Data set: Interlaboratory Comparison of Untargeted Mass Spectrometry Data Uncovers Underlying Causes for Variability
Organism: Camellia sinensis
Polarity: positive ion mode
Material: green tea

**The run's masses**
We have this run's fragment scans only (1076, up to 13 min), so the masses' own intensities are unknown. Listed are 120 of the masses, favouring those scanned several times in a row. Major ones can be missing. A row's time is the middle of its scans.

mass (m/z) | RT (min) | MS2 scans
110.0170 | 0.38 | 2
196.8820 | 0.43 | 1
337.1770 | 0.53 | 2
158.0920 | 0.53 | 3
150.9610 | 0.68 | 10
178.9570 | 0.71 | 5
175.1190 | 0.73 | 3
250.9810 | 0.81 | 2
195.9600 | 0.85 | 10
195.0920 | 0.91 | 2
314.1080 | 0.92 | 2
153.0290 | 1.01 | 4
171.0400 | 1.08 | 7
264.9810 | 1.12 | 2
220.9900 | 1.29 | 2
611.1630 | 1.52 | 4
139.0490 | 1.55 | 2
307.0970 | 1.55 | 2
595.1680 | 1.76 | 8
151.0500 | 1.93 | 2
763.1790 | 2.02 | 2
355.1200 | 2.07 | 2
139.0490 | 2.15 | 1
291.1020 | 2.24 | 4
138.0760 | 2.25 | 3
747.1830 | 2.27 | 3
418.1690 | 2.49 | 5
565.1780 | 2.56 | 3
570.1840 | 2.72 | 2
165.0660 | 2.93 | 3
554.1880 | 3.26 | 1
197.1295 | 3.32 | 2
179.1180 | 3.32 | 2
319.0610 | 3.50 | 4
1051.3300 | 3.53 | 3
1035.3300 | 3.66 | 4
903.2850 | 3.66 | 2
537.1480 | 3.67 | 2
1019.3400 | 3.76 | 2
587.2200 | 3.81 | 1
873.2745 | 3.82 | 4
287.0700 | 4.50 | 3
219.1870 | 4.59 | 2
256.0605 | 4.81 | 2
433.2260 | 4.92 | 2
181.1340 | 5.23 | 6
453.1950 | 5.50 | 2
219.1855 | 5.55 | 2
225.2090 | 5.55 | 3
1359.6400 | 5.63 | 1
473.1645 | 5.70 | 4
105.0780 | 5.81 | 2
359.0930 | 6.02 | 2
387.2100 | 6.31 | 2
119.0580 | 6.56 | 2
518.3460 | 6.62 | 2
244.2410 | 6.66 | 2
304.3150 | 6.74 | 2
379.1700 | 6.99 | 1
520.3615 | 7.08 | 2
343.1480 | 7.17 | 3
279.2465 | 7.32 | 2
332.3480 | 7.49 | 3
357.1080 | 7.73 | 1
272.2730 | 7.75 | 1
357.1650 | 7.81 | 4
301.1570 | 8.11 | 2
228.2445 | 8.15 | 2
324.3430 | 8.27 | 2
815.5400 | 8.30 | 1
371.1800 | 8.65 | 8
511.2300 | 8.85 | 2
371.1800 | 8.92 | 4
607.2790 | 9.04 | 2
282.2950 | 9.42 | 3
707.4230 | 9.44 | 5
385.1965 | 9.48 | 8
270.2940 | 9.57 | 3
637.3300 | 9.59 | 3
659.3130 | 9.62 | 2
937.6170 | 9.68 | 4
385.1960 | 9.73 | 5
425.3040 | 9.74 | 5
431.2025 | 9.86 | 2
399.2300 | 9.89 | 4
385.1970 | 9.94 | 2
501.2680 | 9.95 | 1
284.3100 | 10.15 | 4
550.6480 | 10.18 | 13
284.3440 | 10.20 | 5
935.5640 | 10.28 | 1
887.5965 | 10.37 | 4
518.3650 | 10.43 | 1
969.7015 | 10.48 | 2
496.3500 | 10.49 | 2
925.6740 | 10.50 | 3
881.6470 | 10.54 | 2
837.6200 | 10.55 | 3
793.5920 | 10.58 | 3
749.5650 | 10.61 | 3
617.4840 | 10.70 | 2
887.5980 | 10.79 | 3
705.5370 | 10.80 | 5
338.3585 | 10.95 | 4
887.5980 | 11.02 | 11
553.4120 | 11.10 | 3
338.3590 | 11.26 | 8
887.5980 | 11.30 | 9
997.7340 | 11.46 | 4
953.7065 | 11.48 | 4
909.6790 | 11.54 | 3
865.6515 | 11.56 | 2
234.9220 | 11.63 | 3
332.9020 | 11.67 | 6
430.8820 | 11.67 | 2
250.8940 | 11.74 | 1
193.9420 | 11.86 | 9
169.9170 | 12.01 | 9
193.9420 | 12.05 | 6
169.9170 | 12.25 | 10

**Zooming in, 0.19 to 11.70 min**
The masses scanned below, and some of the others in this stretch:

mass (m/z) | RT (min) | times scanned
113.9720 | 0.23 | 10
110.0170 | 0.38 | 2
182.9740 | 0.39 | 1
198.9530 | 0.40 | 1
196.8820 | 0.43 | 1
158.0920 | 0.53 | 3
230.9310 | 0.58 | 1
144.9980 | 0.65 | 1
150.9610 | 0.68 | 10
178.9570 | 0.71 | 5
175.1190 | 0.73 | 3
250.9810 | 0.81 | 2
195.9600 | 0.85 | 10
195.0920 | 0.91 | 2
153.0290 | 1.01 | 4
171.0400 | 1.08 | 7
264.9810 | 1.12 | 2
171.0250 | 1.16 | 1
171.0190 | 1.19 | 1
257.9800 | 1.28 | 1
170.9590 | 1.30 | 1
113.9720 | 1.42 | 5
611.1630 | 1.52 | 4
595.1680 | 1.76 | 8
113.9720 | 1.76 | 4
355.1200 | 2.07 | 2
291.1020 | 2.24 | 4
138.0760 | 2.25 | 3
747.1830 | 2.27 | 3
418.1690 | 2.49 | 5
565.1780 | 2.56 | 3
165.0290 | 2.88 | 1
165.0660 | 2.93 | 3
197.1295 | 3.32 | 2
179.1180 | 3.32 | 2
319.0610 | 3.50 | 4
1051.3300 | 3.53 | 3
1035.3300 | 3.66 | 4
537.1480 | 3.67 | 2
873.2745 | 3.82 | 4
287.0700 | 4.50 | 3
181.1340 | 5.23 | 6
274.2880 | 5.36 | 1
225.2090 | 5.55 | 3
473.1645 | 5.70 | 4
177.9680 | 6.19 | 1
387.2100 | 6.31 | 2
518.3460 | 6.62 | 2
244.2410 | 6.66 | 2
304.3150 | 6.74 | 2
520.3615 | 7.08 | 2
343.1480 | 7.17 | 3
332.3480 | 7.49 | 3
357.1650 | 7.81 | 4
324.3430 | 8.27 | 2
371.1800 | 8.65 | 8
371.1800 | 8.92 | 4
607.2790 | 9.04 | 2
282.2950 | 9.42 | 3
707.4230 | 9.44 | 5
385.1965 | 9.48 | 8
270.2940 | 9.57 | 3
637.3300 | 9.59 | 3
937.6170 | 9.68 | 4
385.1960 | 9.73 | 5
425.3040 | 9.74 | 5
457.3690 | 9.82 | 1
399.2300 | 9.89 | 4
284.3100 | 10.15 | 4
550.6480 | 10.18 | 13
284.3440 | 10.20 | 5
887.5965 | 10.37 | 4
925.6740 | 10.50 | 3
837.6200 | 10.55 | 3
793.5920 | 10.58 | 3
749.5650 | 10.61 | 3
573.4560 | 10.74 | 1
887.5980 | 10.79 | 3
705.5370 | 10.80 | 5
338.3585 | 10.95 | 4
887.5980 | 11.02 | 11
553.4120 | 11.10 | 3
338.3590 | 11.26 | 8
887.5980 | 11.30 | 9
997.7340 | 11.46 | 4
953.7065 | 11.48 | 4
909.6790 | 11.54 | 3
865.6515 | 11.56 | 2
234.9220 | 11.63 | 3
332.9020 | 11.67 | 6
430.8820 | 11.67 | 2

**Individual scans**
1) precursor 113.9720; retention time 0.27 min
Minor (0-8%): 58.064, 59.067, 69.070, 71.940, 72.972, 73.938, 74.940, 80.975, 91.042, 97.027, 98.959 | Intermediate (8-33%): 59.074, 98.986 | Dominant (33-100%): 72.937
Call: Likely inorganic or metal-containing ion.

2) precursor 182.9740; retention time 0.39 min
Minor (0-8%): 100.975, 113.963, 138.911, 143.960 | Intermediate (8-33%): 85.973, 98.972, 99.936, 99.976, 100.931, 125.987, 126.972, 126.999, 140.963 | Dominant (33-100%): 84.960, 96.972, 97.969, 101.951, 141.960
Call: Likely inorganic or metal-containing ion.

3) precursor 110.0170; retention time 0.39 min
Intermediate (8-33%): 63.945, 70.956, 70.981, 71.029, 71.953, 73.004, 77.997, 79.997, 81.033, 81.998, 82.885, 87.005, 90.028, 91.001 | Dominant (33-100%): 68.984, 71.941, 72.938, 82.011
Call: Likely inorganic or metal-containing ion. This scan alone may not settle the call.

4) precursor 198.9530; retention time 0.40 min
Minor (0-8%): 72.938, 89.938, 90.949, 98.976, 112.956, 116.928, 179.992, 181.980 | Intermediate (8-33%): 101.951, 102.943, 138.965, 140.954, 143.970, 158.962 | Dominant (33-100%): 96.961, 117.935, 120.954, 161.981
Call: Likely inorganic or metal-containing ion.

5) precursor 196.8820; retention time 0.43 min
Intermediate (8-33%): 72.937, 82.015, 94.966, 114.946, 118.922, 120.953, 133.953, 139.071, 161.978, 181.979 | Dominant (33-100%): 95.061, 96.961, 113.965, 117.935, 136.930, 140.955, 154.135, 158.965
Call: Likely inorganic or metal-containing ion.

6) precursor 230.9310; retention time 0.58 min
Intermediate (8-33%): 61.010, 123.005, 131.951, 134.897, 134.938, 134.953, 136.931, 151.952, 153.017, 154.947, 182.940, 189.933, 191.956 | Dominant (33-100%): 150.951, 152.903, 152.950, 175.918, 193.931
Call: Likely inorganic or metal-containing ion.

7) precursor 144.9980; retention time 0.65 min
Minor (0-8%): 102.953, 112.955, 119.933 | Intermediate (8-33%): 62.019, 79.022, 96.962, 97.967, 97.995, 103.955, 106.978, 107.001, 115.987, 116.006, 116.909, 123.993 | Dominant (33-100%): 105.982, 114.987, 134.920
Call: Likely inorganic or metal-containing ion.

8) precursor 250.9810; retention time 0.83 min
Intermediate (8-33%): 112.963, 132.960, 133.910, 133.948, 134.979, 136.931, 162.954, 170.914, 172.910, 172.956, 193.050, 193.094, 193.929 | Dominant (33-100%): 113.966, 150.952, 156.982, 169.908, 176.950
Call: Likely inorganic or metal-containing ion.

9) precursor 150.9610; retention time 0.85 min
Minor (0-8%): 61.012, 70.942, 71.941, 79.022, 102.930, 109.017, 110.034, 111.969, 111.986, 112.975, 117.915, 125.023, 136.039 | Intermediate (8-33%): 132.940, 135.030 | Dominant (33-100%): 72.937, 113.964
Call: Likely inorganic or metal-containing ion.

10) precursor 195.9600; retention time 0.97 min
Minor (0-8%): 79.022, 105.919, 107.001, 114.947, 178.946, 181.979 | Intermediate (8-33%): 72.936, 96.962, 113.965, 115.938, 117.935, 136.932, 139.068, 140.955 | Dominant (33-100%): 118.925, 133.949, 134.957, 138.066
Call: Likely inorganic or metal-containing ion.

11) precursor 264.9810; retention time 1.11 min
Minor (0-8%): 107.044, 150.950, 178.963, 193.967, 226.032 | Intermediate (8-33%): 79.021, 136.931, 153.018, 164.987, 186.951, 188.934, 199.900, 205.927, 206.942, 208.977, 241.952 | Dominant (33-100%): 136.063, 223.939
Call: Likely inorganic or metal-containing ion.

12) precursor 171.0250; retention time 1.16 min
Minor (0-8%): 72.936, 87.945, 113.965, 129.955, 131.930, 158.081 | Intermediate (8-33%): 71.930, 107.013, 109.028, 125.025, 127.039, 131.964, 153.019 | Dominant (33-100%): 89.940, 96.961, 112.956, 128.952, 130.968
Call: Likely inorganic or metal-containing ion.

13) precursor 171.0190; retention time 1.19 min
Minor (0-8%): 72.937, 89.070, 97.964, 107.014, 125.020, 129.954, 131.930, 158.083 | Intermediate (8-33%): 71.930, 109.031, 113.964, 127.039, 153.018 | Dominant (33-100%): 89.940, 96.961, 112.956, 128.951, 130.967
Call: Likely inorganic or metal-containing ion.

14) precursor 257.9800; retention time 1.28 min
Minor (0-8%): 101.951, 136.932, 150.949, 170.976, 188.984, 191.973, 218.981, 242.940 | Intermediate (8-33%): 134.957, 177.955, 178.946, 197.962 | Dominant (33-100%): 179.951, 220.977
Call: Likely inorganic or metal-containing ion.

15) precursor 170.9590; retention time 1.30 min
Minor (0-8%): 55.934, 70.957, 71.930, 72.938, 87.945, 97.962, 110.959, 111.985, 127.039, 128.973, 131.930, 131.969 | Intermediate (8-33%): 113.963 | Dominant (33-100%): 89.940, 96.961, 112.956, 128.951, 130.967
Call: Likely inorganic or metal-containing ion.

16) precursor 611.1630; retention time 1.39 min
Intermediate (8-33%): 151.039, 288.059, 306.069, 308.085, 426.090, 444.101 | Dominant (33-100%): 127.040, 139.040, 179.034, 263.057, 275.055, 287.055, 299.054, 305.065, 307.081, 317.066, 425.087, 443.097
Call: Best ion formula, uncertain: C27H31O16+. This scan alone may not settle the call.
Assigned peaks: 443.097 = C22H19O10+ (loss of C5H12O6); 317.066 = C16H13O7+; 307.081 = C15H15O7+; 305.065 = C15H13O7+; 299.054 = C16H11O6+; 287.055 = C15H11O6+; 275.055 = C14H11O6+; 263.057 = C13H11O6+; 179.034 = C9H7O4+; 151.039 = C8H7O3+; 139.040 = C7H7O3+; 127.040 = C6H7O3+

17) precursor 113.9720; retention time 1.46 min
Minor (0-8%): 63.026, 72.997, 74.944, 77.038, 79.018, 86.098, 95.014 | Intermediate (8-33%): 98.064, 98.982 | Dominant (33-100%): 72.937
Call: Likely inorganic or metal-containing ion.

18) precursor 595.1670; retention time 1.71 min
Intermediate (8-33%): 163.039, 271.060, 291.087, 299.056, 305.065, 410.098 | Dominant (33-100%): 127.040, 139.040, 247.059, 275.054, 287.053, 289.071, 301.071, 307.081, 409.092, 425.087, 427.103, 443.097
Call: Best ion formula, uncertain: C27H31O15+. This scan alone may not settle the call.
Assigned peaks: 443.097 = C22H19O10+ (loss of C5H12O5); 427.103 = C22H19O9+ (loss of C5H12O6); 307.081 = C15H15O7+; 305.065 = C15H13O7+; 301.071 = C16H13O6+; 299.056 = C16H11O6+; 291.087 = C15H15O6+; 289.071 = C15H13O6+; 287.053 = C15H11O6+; 275.054 = C14H11O6+; 271.060 = C15H11O5+; 247.059 = C13H11O5+; 163.039 = C9H7O3+; 139.040 = C7H7O3+; 127.040 = C6H7O3+

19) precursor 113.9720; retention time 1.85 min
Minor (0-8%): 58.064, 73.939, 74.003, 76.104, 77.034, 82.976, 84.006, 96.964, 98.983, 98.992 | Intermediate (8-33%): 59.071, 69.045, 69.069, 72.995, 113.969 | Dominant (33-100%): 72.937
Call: Likely inorganic or metal-containing ion. This scan alone may not settle the call.

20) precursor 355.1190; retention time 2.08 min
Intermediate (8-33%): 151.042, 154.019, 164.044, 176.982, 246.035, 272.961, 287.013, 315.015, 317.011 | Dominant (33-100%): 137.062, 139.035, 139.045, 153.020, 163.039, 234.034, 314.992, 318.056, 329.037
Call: Best ion formula, uncertain: C20H19O6+. This scan alone may not settle the call. Some main peaks are unassigned, so the spectrum may be mixed.

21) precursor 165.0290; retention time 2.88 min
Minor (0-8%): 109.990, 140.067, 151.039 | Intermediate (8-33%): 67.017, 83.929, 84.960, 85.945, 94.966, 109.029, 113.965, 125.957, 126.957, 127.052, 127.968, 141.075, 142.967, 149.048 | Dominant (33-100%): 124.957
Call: Likely inorganic or metal-containing ion. This scan alone may not settle the call.

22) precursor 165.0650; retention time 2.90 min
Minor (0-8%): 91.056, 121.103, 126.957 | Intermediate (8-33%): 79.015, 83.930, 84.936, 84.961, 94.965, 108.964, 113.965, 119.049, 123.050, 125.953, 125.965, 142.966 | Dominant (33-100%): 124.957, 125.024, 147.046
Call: Likely inorganic or metal-containing ion. This scan alone may not settle the call.

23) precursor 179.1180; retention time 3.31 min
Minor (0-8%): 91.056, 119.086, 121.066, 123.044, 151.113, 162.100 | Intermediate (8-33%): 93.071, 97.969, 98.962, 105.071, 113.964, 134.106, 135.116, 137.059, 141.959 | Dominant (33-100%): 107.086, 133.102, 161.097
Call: Ion formula C10H15N2O+; adduct and structure open.

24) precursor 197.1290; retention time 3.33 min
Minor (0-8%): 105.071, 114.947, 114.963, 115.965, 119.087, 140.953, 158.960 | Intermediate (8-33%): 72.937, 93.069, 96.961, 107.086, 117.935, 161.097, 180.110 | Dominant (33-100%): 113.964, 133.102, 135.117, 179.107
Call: Best ion formula, uncertain: C10H17N2O2+.

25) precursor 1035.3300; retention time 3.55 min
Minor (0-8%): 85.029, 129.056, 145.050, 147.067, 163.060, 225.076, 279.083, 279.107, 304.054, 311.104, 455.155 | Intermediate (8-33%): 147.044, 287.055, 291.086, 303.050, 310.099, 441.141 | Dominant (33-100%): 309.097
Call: Best ion formula, uncertain: C48H59O25+.
Assigned peaks: 455.155 = C21H27O11+; 309.097 = C15H17O7+; 303.050 = C15H11O7+; 291.086 = C15H15O6+; 287.055 = C15H11O6+; 279.107 = C11H19O8+; 163.060 = C6H11O5+; 147.044 = C9H7O2+; 129.056 = C6H9O3+

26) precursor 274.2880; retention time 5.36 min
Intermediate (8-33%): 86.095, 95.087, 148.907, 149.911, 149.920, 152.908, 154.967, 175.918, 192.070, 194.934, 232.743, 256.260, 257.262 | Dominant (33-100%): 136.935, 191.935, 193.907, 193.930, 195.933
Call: Likely inorganic or metal-containing ion.

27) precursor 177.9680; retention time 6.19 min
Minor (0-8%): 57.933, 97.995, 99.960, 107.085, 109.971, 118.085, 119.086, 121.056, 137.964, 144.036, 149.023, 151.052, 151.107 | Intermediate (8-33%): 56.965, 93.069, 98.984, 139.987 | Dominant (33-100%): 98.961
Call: Likely inorganic or metal-containing ion.

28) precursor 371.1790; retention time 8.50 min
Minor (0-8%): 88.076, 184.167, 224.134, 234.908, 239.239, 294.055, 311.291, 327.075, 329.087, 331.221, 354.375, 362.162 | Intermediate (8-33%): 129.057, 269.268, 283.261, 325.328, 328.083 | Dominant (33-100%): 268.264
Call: Likely siloxane background ion. This scan alone may not settle the call.

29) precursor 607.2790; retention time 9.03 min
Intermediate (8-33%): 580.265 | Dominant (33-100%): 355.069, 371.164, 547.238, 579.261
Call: Likely siloxane background ion. This scan alone may not settle the call.

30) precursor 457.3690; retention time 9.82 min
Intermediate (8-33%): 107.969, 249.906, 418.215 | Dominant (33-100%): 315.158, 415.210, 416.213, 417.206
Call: Best ion formula, uncertain: C30H49O3+. This scan alone may not settle the call.

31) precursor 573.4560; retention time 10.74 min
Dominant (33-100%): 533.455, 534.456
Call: Likely siloxane background ion. This scan alone may not settle the call.

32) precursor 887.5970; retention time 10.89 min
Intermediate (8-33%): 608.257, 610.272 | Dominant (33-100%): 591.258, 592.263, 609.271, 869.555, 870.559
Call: Likely siloxane background ion. This scan alone may not settle the call.

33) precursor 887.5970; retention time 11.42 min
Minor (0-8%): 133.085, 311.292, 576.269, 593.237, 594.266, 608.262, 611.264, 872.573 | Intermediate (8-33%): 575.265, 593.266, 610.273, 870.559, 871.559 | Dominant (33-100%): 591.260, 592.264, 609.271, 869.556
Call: Likely siloxane background ion. This scan alone may not settle the call.

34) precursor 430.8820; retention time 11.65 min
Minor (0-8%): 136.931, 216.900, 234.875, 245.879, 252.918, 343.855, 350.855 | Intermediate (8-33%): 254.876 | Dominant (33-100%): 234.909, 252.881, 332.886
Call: Likely inorganic or metal-containing ion.

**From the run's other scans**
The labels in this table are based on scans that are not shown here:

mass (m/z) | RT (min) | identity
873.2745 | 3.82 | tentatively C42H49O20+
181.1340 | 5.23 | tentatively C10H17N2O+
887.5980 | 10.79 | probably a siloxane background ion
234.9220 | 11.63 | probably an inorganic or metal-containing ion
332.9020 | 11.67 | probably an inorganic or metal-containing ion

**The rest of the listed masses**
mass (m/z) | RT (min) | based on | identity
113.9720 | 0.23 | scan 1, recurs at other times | probably an inorganic or metal-containing ion (perhaps background, or a peak's tail)
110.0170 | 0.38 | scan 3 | probably an inorganic or metal-containing ion
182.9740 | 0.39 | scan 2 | probably an inorganic or metal-containing ion
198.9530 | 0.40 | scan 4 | probably an inorganic or metal-containing ion
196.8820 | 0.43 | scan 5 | probably an inorganic or metal-containing ion
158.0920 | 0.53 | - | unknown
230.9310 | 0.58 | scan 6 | probably an inorganic or metal-containing ion
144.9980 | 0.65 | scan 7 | probably an inorganic or metal-containing ion
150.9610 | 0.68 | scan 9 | probably an inorganic or metal-containing ion
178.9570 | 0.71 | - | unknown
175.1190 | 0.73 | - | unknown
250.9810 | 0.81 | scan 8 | probably an inorganic or metal-containing ion
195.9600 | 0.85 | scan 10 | probably an inorganic or metal-containing ion
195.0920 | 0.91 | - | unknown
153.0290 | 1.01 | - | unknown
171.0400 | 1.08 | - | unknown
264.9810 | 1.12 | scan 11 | probably an inorganic or metal-containing ion
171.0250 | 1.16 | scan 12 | probably an inorganic or metal-containing ion
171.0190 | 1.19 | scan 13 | probably an inorganic or metal-containing ion
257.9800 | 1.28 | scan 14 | probably an inorganic or metal-containing ion
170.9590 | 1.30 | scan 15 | probably an inorganic or metal-containing ion
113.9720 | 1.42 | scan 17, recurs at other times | probably an inorganic or metal-containing ion (perhaps background, or a peak's tail)
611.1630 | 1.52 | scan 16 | tentatively C27H31O16+
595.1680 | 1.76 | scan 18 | tentatively C27H31O15+
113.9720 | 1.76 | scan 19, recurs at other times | probably an inorganic or metal-containing ion (perhaps background, or a peak's tail)
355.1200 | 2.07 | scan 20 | tentatively C20H19O6+ (the spectrum may be mixed)
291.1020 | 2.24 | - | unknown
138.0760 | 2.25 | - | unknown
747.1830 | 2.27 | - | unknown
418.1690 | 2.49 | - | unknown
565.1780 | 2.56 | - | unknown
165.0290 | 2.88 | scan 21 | probably an inorganic or metal-containing ion
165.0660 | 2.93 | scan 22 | probably an inorganic or metal-containing ion
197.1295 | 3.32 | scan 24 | tentatively C10H17N2O2+
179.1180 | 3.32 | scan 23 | probably C10H15N2O+
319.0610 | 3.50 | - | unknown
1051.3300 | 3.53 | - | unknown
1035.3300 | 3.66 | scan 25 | tentatively C48H59O25+
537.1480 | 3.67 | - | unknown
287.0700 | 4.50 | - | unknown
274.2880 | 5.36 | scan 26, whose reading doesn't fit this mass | unknown
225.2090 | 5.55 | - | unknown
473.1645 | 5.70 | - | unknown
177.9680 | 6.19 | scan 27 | probably an inorganic or metal-containing ion
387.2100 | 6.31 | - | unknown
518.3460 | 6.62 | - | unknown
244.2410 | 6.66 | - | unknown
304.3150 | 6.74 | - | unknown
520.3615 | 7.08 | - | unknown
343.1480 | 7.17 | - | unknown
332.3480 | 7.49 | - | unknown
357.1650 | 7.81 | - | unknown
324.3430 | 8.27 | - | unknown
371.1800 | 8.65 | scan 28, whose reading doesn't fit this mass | unknown
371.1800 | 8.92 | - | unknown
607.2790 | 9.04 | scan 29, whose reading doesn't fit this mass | unknown
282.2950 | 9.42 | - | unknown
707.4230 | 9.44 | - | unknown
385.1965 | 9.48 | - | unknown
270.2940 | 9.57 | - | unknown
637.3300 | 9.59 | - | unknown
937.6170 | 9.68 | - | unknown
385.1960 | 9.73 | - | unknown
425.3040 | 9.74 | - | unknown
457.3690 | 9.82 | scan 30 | tentatively C30H49O3+
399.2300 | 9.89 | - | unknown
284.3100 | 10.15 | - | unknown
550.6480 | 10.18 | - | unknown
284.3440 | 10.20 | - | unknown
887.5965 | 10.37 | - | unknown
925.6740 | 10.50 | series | probably a PEG-type polymer or detergent, one of a series with steps of C2H4O
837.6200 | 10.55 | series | probably a PEG-type polymer or detergent, one of a series with steps of C2H4O
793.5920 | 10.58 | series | probably a PEG-type polymer or detergent, one of a series with steps of C2H4O
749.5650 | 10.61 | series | probably a PEG-type polymer or detergent, one of a series with steps of C2H4O
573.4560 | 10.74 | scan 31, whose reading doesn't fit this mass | probably a PEG-type polymer or detergent, one of a series with steps of C2H4O
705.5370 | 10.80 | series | probably a PEG-type polymer or detergent, one of a series with steps of C2H4O
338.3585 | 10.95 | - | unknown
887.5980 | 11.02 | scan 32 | probably a siloxane background ion
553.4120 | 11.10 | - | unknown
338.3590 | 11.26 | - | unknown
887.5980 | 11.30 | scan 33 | probably a siloxane background ion
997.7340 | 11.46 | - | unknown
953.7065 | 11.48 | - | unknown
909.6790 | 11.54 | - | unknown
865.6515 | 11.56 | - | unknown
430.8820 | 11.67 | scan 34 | probably an inorganic or metal-containing ion